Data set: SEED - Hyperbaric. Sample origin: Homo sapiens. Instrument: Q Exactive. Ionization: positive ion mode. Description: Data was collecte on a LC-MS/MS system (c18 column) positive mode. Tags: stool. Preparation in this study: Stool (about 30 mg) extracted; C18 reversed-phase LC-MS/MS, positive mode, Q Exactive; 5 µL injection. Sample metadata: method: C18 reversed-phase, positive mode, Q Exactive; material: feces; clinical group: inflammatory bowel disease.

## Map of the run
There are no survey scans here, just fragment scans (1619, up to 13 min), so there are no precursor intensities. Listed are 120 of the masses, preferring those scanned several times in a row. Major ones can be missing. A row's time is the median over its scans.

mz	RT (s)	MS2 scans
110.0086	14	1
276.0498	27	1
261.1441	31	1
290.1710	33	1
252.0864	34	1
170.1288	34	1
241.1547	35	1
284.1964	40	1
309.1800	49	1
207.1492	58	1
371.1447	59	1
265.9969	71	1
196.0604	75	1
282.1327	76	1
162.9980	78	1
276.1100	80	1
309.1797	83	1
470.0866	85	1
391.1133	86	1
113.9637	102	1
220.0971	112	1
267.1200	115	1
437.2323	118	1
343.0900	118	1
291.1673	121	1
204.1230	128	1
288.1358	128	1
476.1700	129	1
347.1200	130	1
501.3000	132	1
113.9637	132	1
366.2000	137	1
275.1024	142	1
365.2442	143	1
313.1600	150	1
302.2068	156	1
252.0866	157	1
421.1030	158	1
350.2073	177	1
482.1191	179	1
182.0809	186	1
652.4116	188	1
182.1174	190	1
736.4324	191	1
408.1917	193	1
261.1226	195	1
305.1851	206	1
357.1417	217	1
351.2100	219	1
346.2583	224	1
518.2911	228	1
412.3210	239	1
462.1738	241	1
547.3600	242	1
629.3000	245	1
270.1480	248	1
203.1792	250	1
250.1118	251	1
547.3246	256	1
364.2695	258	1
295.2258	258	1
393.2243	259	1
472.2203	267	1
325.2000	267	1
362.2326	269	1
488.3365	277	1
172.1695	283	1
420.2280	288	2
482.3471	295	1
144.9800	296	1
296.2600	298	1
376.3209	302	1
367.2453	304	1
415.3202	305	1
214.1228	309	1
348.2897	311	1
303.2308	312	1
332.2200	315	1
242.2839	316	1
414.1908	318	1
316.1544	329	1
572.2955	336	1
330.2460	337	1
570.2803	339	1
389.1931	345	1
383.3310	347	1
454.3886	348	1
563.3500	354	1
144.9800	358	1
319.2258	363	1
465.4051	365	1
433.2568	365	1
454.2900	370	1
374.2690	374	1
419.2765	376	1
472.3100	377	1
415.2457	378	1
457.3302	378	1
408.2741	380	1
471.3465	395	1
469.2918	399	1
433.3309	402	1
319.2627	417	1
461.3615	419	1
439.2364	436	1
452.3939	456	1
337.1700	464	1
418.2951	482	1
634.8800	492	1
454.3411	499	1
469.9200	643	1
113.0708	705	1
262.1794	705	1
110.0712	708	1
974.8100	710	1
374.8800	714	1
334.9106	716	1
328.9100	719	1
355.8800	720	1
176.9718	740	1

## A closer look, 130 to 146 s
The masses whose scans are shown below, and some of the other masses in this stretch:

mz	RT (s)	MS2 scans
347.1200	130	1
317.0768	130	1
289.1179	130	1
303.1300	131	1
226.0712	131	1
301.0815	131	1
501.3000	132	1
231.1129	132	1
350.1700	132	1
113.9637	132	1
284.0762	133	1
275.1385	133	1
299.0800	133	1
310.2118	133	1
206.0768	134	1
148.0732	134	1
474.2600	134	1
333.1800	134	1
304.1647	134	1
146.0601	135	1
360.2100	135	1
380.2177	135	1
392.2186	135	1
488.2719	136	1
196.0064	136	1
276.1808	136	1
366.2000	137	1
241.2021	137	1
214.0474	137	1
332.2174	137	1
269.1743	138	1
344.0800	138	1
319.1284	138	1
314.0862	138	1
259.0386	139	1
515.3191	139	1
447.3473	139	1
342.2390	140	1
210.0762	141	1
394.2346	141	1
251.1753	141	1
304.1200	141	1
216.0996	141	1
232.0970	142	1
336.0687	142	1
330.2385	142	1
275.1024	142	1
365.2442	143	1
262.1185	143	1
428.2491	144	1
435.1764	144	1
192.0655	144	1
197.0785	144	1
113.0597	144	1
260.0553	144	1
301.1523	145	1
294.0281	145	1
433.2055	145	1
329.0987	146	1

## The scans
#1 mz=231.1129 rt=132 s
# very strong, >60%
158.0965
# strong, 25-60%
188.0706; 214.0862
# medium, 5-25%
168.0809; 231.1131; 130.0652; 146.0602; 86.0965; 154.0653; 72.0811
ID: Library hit: Tetrahydroharman-3-carboxylic acid; C13H14N2O2; [M+H]+; CC1NC(C(=O)O)Cc2c1[nH]c1ccccc21.

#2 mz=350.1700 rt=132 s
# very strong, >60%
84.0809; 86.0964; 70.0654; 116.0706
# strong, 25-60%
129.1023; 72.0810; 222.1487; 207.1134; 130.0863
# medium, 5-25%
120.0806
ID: Assigned ions: 129.1023 C6H13N2O+, 116.0706 C5H10NO2+, 86.0964 C5H12N+, 84.0809 C5H10N+, 72.0810 C4H10N+, 70.0654 C4H8N+. Tentative composition C17H24N3O5+.

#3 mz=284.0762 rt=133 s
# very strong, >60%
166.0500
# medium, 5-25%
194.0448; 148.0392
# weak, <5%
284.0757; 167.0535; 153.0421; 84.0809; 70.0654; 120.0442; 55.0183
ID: C12H14NO7+; most likely C12H13NO7 as [M+H]+. No structure assigned. Class: Carboxylic acids and derivatives.

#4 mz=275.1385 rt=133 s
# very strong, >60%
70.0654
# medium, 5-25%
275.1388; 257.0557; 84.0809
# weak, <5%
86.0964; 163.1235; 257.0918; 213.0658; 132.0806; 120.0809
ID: Assigned product ions: 84.0809 C5H10N+, 70.0654 C4H8N+. C15H19N2O3+; most likely C15H18N2O3 as [M+H]+. No structure assigned.
Possible structures for C15H18N2O3 [M+H]+ (probability):
O=C(O)C1Cc2ccccc2CN1C(=O)C1CCCN1: 0.32
O=C(NC1(C(=O)O)Cc2ccccc2C1)C1CCCN1 (in silico): 0.05
O=C(O)C1c2ccccc2CCN1C(=O)C1CCCN1: 0.04
not listed: 0.59

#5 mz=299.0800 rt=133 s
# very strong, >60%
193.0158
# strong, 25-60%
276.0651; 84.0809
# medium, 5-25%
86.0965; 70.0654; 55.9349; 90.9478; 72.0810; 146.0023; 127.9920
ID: Likely iron adduct ion: FeC12H21NO4+.

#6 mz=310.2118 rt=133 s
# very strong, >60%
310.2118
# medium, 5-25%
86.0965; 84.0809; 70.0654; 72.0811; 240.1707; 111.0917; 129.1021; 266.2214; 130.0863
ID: Tentative composition C16H28N3O3+.

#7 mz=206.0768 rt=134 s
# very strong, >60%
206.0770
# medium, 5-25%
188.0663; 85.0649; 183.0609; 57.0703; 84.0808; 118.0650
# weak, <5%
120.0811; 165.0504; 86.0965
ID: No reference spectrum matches. No confident formula. Mass differences fit H2O to 188.0663. Fragments with one fitting formula: 120.0811 C8H10N+. Often a marker: 120.0811 (phenylalanine immonium); isomers are possible.

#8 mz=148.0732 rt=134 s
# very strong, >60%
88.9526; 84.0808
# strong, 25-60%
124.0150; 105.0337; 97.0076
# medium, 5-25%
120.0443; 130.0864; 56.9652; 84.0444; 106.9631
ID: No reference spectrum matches. No confident formula. Fragments with one fitting formula: 84.0808 C5H10N+, 84.0444 C4H6NO+. Often a marker: 84.0808 (lysine or pipecolate immonium), 84.0444 (glutamate or glutamine fragment); isomers are possible.

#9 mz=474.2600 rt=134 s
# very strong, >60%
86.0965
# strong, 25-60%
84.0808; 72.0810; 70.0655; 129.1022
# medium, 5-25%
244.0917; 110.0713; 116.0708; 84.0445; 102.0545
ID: [M+H]+ of C25H35N3O6; a weak lead is Di-dihydrocaffeoyl spermidine, O=C(CCc1ccc(O)c(O)c1)NCCCCNCCCNC(=O)CCc1ccc(O)c(O)c1 or something close to it. This scan alone may not settle the call.
Possible structures for C25H35N3O6 [M+H]+ (probability):
Di-dihydrocaffeoyl spermidine, O=C(CCc1ccc(O)c(O)c1)NCCCCNCCCNC(=O)CCc1ccc(O)c(O)c1: 0.44
NCCCCN(CCCNC(=O)CCc1ccc(O)c(O)c1)C(=O)CCc1ccc(O)c(O)c1: 0.03
not listed: 0.53

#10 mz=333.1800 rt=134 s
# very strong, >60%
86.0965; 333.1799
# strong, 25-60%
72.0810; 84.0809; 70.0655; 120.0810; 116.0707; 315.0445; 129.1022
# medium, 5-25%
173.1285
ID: Tentative composition C18H25N2O4+.

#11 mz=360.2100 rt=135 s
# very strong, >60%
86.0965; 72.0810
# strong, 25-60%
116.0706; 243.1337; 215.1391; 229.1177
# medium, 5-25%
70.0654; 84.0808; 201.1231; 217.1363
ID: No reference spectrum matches. No confident formula. Fragments with one fitting formula: 116.0706 C5H10NO2+, 86.0965 C5H12N+, 84.0808 C5H10N+, 72.0810 C4H10N+, 70.0654 C4H8N+. Often a marker: 86.0965 (leucine or isoleucine immonium), 84.0808 (lysine or pipecolate immonium), 70.0654 (proline immonium); isomers are possible.

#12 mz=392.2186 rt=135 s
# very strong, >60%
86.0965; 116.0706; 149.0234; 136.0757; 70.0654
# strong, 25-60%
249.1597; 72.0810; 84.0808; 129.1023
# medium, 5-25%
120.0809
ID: Fragment formulas: 116.0706 C5H10NO2+, 86.0965 C5H12N+. [M+H]+ of C20H29N3O5; a weak lead is Ile-Tyr-Pro, CCC(C)C(N)C(=O)NC(Cc1ccc(O)cc1)C(=O)N1CCCC1C(=O)O or something close to it. Class: Carboxylic acids and derivatives.
Possible structures for C20H29N3O5 [M+H]+ (probability):
Ile-Tyr-Pro, CCC(C)C(N)C(=O)NC(Cc1ccc(O)cc1)C(=O)N1CCCC1C(=O)O: 0.11
Leu-Tyr-Pro, CC(C)CC(N)C(=O)NC(Cc1ccc(O)cc1)C(=O)N1CCCC1C(=O)O: 0.09
not listed: 0.80

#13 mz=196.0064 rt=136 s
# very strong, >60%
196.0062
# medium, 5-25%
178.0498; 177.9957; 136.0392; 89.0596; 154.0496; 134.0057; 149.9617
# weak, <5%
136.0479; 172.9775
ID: Tentative composition C8H6NO3S+.

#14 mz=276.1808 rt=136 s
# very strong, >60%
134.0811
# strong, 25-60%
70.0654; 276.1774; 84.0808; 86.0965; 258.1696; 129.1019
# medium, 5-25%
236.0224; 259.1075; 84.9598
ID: Ion formula C13H26NO5+; adduct and structure open.
Possible structures for C13H25NO5 [M+H]+ (probability):
CC(C)OC(=O)C(CCCO)NC(=O)OC(C)(C)C: 0.15
CN(CCO)CC(=O)OC(C)(C)C(=O)OC(C)(C)C: 0.03
CCOC(=O)CCN(CCCO)CCC(=O)OCC: 0.03
not listed: 0.79

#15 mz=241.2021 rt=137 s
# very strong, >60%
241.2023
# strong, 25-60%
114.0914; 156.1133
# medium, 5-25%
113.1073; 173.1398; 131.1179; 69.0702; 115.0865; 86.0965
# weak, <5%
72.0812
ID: C12H25N4O+; most likely C12H24N4O as [M+H]+. No structure assigned. Class: Carboxylic acids and derivatives.
Possible structures for C12H24N4O [M+H]+ (probability):
CC(=O)NCCCCNC(N)=NCC=C(C)C: 0.29
CC(=O)NCCCCN(CC=C(C)C)C(=N)N: 0.24
not listed: 0.47

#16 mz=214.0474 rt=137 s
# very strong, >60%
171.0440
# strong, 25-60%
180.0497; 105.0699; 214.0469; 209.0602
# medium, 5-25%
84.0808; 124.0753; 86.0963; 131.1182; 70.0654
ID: Ion formula C10H9NNaO3+; adduct and structure open. This ion alone may not settle the call. Some main peaks are unassigned, so the spectrum may be mixed.

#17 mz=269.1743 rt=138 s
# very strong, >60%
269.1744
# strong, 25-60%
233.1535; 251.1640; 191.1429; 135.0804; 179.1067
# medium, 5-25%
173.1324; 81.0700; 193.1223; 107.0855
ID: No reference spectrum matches. No confident formula. Mass differences fit H2O to 251.1640, 2 H2O to 233.1535. Fragments with one fitting formula: 135.0804 C9H11O+, 107.0855 C8H11+, 81.0700 C6H9+.

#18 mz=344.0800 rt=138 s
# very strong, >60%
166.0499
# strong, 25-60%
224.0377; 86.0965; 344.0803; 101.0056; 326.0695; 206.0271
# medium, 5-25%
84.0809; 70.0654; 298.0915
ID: Formula only (level 4): C14H17NO7S, [M+H]+.

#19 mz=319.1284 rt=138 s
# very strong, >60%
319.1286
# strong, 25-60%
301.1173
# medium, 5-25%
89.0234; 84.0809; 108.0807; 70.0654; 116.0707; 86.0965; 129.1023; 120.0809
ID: Tentative composition C16H19N2O5+. The call may need more than this one scan.

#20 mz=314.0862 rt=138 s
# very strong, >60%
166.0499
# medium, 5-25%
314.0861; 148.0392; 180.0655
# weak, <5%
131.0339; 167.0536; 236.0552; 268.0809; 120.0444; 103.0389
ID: Peaks explained: 180.0655 C9H10NO3+, 166.0499 C8H8NO3+, 148.0392 C8H6NO2+. [M+H]+ of C13H15NO8; a weak lead is CC(O)(CC(Nc1cc(C(=O)O)ccc1O)C(=O)O)C(=O)O or something close to it.
Possible structures for C13H15NO8 [M+H]+ (probability):
CC(O)(CC(Nc1cc(C(=O)O)ccc1O)C(=O)O)C(=O)O: 0.31
not listed: 0.69

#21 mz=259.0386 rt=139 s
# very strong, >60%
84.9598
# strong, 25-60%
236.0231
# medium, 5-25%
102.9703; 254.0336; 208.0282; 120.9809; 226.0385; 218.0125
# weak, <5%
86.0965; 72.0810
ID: Likely calcium adduct ion: CaC11H11N2O3+.

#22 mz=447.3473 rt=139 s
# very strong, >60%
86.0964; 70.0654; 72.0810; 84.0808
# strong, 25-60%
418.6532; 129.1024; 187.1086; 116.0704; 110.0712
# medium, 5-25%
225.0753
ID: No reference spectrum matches. No confident formula. Fragments with one fitting formula: 129.1024 C6H13N2O+, 86.0964 C5H12N+, 84.0808 C5H10N+, 72.0810 C4H10N+, 70.0654 C4H8N+. Often a marker: 86.0964 (leucine or isoleucine immonium), 84.0808 (lysine or pipecolate immonium), 70.0654 (proline immonium); isomers are possible.

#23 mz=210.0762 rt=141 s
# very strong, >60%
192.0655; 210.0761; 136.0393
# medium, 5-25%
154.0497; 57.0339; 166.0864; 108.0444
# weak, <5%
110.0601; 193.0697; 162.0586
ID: Fragment formulas: 192.0655 C10H10NO3+, 154.0497 C7H8NO3+, 136.0393 C7H6NO2+, 57.0339 C3H5O+. Likely 2-hydroxy-5-(propanoylamino)benzoic acid, CCC(=O)Nc1ccc(O)c(C(=O)O)c1 (C10H11NO4, [M+H]+). Class: Benzene and substituted derivatives.
Possible structures for C10H11NO4 [M+H]+ (probability):
2-hydroxy-5-(propanoylamino)benzoic acid, CCC(=O)Nc1ccc(O)c(C(=O)O)c1: 0.75
5-amino-2-hydroxy-3-propanoylbenzoic acid, CCC(=O)c1cc(N)cc(C(=O)O)c1O: 0.05
not listed: 0.20

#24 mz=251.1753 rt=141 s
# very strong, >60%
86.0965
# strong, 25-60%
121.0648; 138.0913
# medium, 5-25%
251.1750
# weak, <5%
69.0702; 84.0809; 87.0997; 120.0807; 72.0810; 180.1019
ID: C14H23N2O2+; most likely C14H22N2O2 as [M+H]+. No structure assigned.

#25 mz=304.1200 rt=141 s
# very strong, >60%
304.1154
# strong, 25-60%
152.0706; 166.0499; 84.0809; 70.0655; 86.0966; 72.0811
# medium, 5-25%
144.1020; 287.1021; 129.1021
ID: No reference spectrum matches. Tentative formulas, best first: C13H22NO5S+, score 0.13. Fragments with one fitting formula: 152.0706 C8H10NO2+, 86.0966 C5H12N+, 84.0809 C5H10N+, 72.0811 C4H10N+, 70.0655 C4H8N+. Often a marker: 86.0966 (leucine or isoleucine immonium), 84.0809 (lysine or pipecolate immonium), 70.0655 (proline immonium); isomers are possible.

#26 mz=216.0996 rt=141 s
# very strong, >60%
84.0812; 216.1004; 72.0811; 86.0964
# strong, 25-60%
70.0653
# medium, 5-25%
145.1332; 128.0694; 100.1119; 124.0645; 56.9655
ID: Tentative composition C11H15NNaO2+.
Possible structures for C11H15NO2 [M+Na]+ (probability):
Heliamine, COc1cc2c(cc1OC)CNCC2: 0.16
not listed: 0.84

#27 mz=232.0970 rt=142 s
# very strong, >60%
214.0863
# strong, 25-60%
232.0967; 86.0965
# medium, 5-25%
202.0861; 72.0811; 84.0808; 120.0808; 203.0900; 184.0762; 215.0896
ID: C13H14NO3+; most likely C13H13NO3 as [M+H]+. No structure assigned.

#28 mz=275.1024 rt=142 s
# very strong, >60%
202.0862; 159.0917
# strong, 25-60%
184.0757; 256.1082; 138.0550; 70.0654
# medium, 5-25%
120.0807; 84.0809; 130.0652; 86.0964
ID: Formula only (level 4): C14H14N2O4, [M+H]+.

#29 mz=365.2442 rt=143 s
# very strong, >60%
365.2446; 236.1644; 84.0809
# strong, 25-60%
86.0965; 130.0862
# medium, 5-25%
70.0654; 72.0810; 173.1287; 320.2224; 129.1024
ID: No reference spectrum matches. Tentative formulas, best first: C20H33N2O4+, score 0.30. Mass differences fit CH3NO to 320.2224. Fragments with one fitting formula: 130.0862 C6H12NO2+, 86.0965 C5H12N+, 84.0809 C5H10N+, 72.0810 C4H10N+, 70.0654 C4H8N+. Often a marker: 86.0965 (leucine or isoleucine immonium), 84.0809 (lysine or pipecolate immonium), 70.0654 (proline immonium); isomers are possible.

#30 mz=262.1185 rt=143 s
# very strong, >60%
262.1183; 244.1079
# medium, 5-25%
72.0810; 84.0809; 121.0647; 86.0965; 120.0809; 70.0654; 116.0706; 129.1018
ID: C13H16N3O3+; most likely C13H15N3O3 as [M+H]+. No structure assigned.

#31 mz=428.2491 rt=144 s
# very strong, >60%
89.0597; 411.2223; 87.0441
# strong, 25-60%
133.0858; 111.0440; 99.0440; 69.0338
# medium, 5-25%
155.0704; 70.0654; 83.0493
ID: C18H38NO10+; most likely C18H34O10 as [M+NH4]+. No structure assigned.

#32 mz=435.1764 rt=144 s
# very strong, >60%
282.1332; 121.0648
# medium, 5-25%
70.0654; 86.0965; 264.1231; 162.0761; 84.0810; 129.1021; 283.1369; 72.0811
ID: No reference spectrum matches. Tentative formulas, best first: C21H27N2O8+, score 0.68. The first would be C21H26N2O8 as [M+H]+. Fragments with one fitting formula: 129.1021 C6H13N2O+, 121.0648 C8H9O+, 86.0965 C5H12N+, 84.0810 C5H10N+, 70.0654 C4H8N+. Often a marker: 70.0654 (proline immonium); isomers are possible.

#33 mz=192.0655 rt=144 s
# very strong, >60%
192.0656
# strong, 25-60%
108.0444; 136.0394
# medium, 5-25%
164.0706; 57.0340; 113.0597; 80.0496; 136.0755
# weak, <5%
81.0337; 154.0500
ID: Comes out with scan 23, and the two masses fit one molecule, C10H11NO4, as [M+H]+ there and [M+H-H2O]+ here. That would make the ion C10H10NO3+.

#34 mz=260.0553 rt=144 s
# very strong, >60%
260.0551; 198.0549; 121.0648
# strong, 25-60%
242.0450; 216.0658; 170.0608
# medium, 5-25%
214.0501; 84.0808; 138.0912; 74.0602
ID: Fragments: 242.0450 C13H8NO4+, 216.0658 C12H10NO3+, 214.0501 C12H8NO3+, 198.0549 C12H8NO2+, 170.0608 C11H8NO+. C13H10NO5+; most likely C13H9NO5 as [M+H]+. No structure assigned.

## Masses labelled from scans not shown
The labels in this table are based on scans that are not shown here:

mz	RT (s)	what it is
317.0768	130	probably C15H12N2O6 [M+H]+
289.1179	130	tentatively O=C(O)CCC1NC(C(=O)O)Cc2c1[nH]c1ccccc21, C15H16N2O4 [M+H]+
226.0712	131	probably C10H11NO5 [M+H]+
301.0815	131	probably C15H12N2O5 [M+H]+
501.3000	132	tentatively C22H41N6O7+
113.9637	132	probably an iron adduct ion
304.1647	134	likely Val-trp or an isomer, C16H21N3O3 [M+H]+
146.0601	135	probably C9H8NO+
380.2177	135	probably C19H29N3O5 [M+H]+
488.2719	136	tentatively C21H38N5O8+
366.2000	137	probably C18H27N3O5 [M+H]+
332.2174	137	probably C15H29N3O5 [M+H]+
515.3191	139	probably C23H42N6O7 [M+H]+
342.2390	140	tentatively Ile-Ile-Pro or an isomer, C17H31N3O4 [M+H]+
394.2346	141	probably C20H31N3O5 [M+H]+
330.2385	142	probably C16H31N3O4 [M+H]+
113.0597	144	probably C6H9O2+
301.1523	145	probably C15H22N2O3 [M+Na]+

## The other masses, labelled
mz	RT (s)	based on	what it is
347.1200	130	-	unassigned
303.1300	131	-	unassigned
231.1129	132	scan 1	putatively Tetrahydroharman-3-carboxylic acid, C13H14N2O2 [M+H]+
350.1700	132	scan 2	tentatively C17H24N3O5+
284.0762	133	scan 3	probably C12H13NO7 [M+H]+
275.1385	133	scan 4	probably C15H18N2O3 [M+H]+
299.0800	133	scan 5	probably an iron adduct ion
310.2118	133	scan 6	tentatively C16H28N3O3+
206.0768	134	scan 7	unassigned
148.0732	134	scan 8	unassigned
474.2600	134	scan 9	tentatively Di-dihydrocaffeoyl spermidine or an isomer, C25H35N3O6 [M+H]+
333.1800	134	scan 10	tentatively C18H25N2O4+
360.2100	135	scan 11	unassigned
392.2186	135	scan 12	tentatively Ile-Tyr-Pro or an isomer, C20H29N3O5 [M+H]+
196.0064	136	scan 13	tentatively C8H6NO3S+
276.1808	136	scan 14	C13H26NO5+
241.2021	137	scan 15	probably C12H24N4O [M+H]+
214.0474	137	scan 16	probably C10H9NNaO3+ (the spectrum may be mixed)
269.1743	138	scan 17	unassigned
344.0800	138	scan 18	probably C14H17NO7S [M+H]+
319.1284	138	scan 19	tentatively C16H19N2O5+
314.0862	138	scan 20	tentatively CC(O)(CC(Nc1cc(C(=O)O)ccc1O)C(=O)O)C(=O)O or an isomer, C13H15NO8 [M+H]+
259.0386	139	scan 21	probably a calcium adduct ion
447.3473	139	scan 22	unassigned
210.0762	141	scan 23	likely 2-hydroxy-5-(propanoylamino)benzoic acid, C10H11NO4 [M+H]+
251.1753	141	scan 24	probably C14H22N2O2 [M+H]+
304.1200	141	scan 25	unassigned
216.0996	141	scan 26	tentatively C11H15NNaO2+
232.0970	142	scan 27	probably C13H13NO3 [M+H]+
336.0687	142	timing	probably [M+Na]+ of the molecule that gives 314.0862 (tentatively CC(O)(CC(Nc1cc(C(=O)O)ccc1O)C(=O)O)C(=O)O or an isomer)
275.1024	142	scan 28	probably C14H14N2O4 [M+H]+
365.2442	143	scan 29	unassigned
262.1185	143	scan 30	probably C13H15N3O3 [M+H]+
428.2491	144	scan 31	probably C18H34O10 [M+NH4]+, in a PEG-type series, so probably a contaminant
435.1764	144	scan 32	unassigned
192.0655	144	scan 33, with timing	probably [M+H-H2O]+ of the molecule that gives 210.0762 (likely 2-hydroxy-5-(propanoylamino)benzoic acid)
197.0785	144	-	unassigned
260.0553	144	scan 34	probably C13H9NO5 [M+H]+
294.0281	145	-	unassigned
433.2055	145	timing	probably [M+Na]+ of the molecule that gives 428.2491 (C18H34O10), in a PEG-type series, so probably a contaminant
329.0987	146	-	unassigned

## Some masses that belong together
- At 138 s, 2 masses probably come from one molecule, tentatively CC(O)(CC(Nc1cc(C(=O)O)ccc1O)C(=O)O)C(=O)O or an isomer (C13H15NO8): 314.0862 [M+H]+ and 336.0687 [M+Na]+.
- At 141 s, 2 masses probably come from one molecule, likely 2-hydroxy-5-(propanoylamino)benzoic acid (C10H11NO4): 210.0762 [M+H]+ and 192.0655 [M+H-H2O]+.
- At 144 s, 2 masses probably come from one molecule, C18H34O10, in a PEG-type series, so probably a contaminant: 428.2491 [M+NH4]+ and 433.2055 [M+Na]+.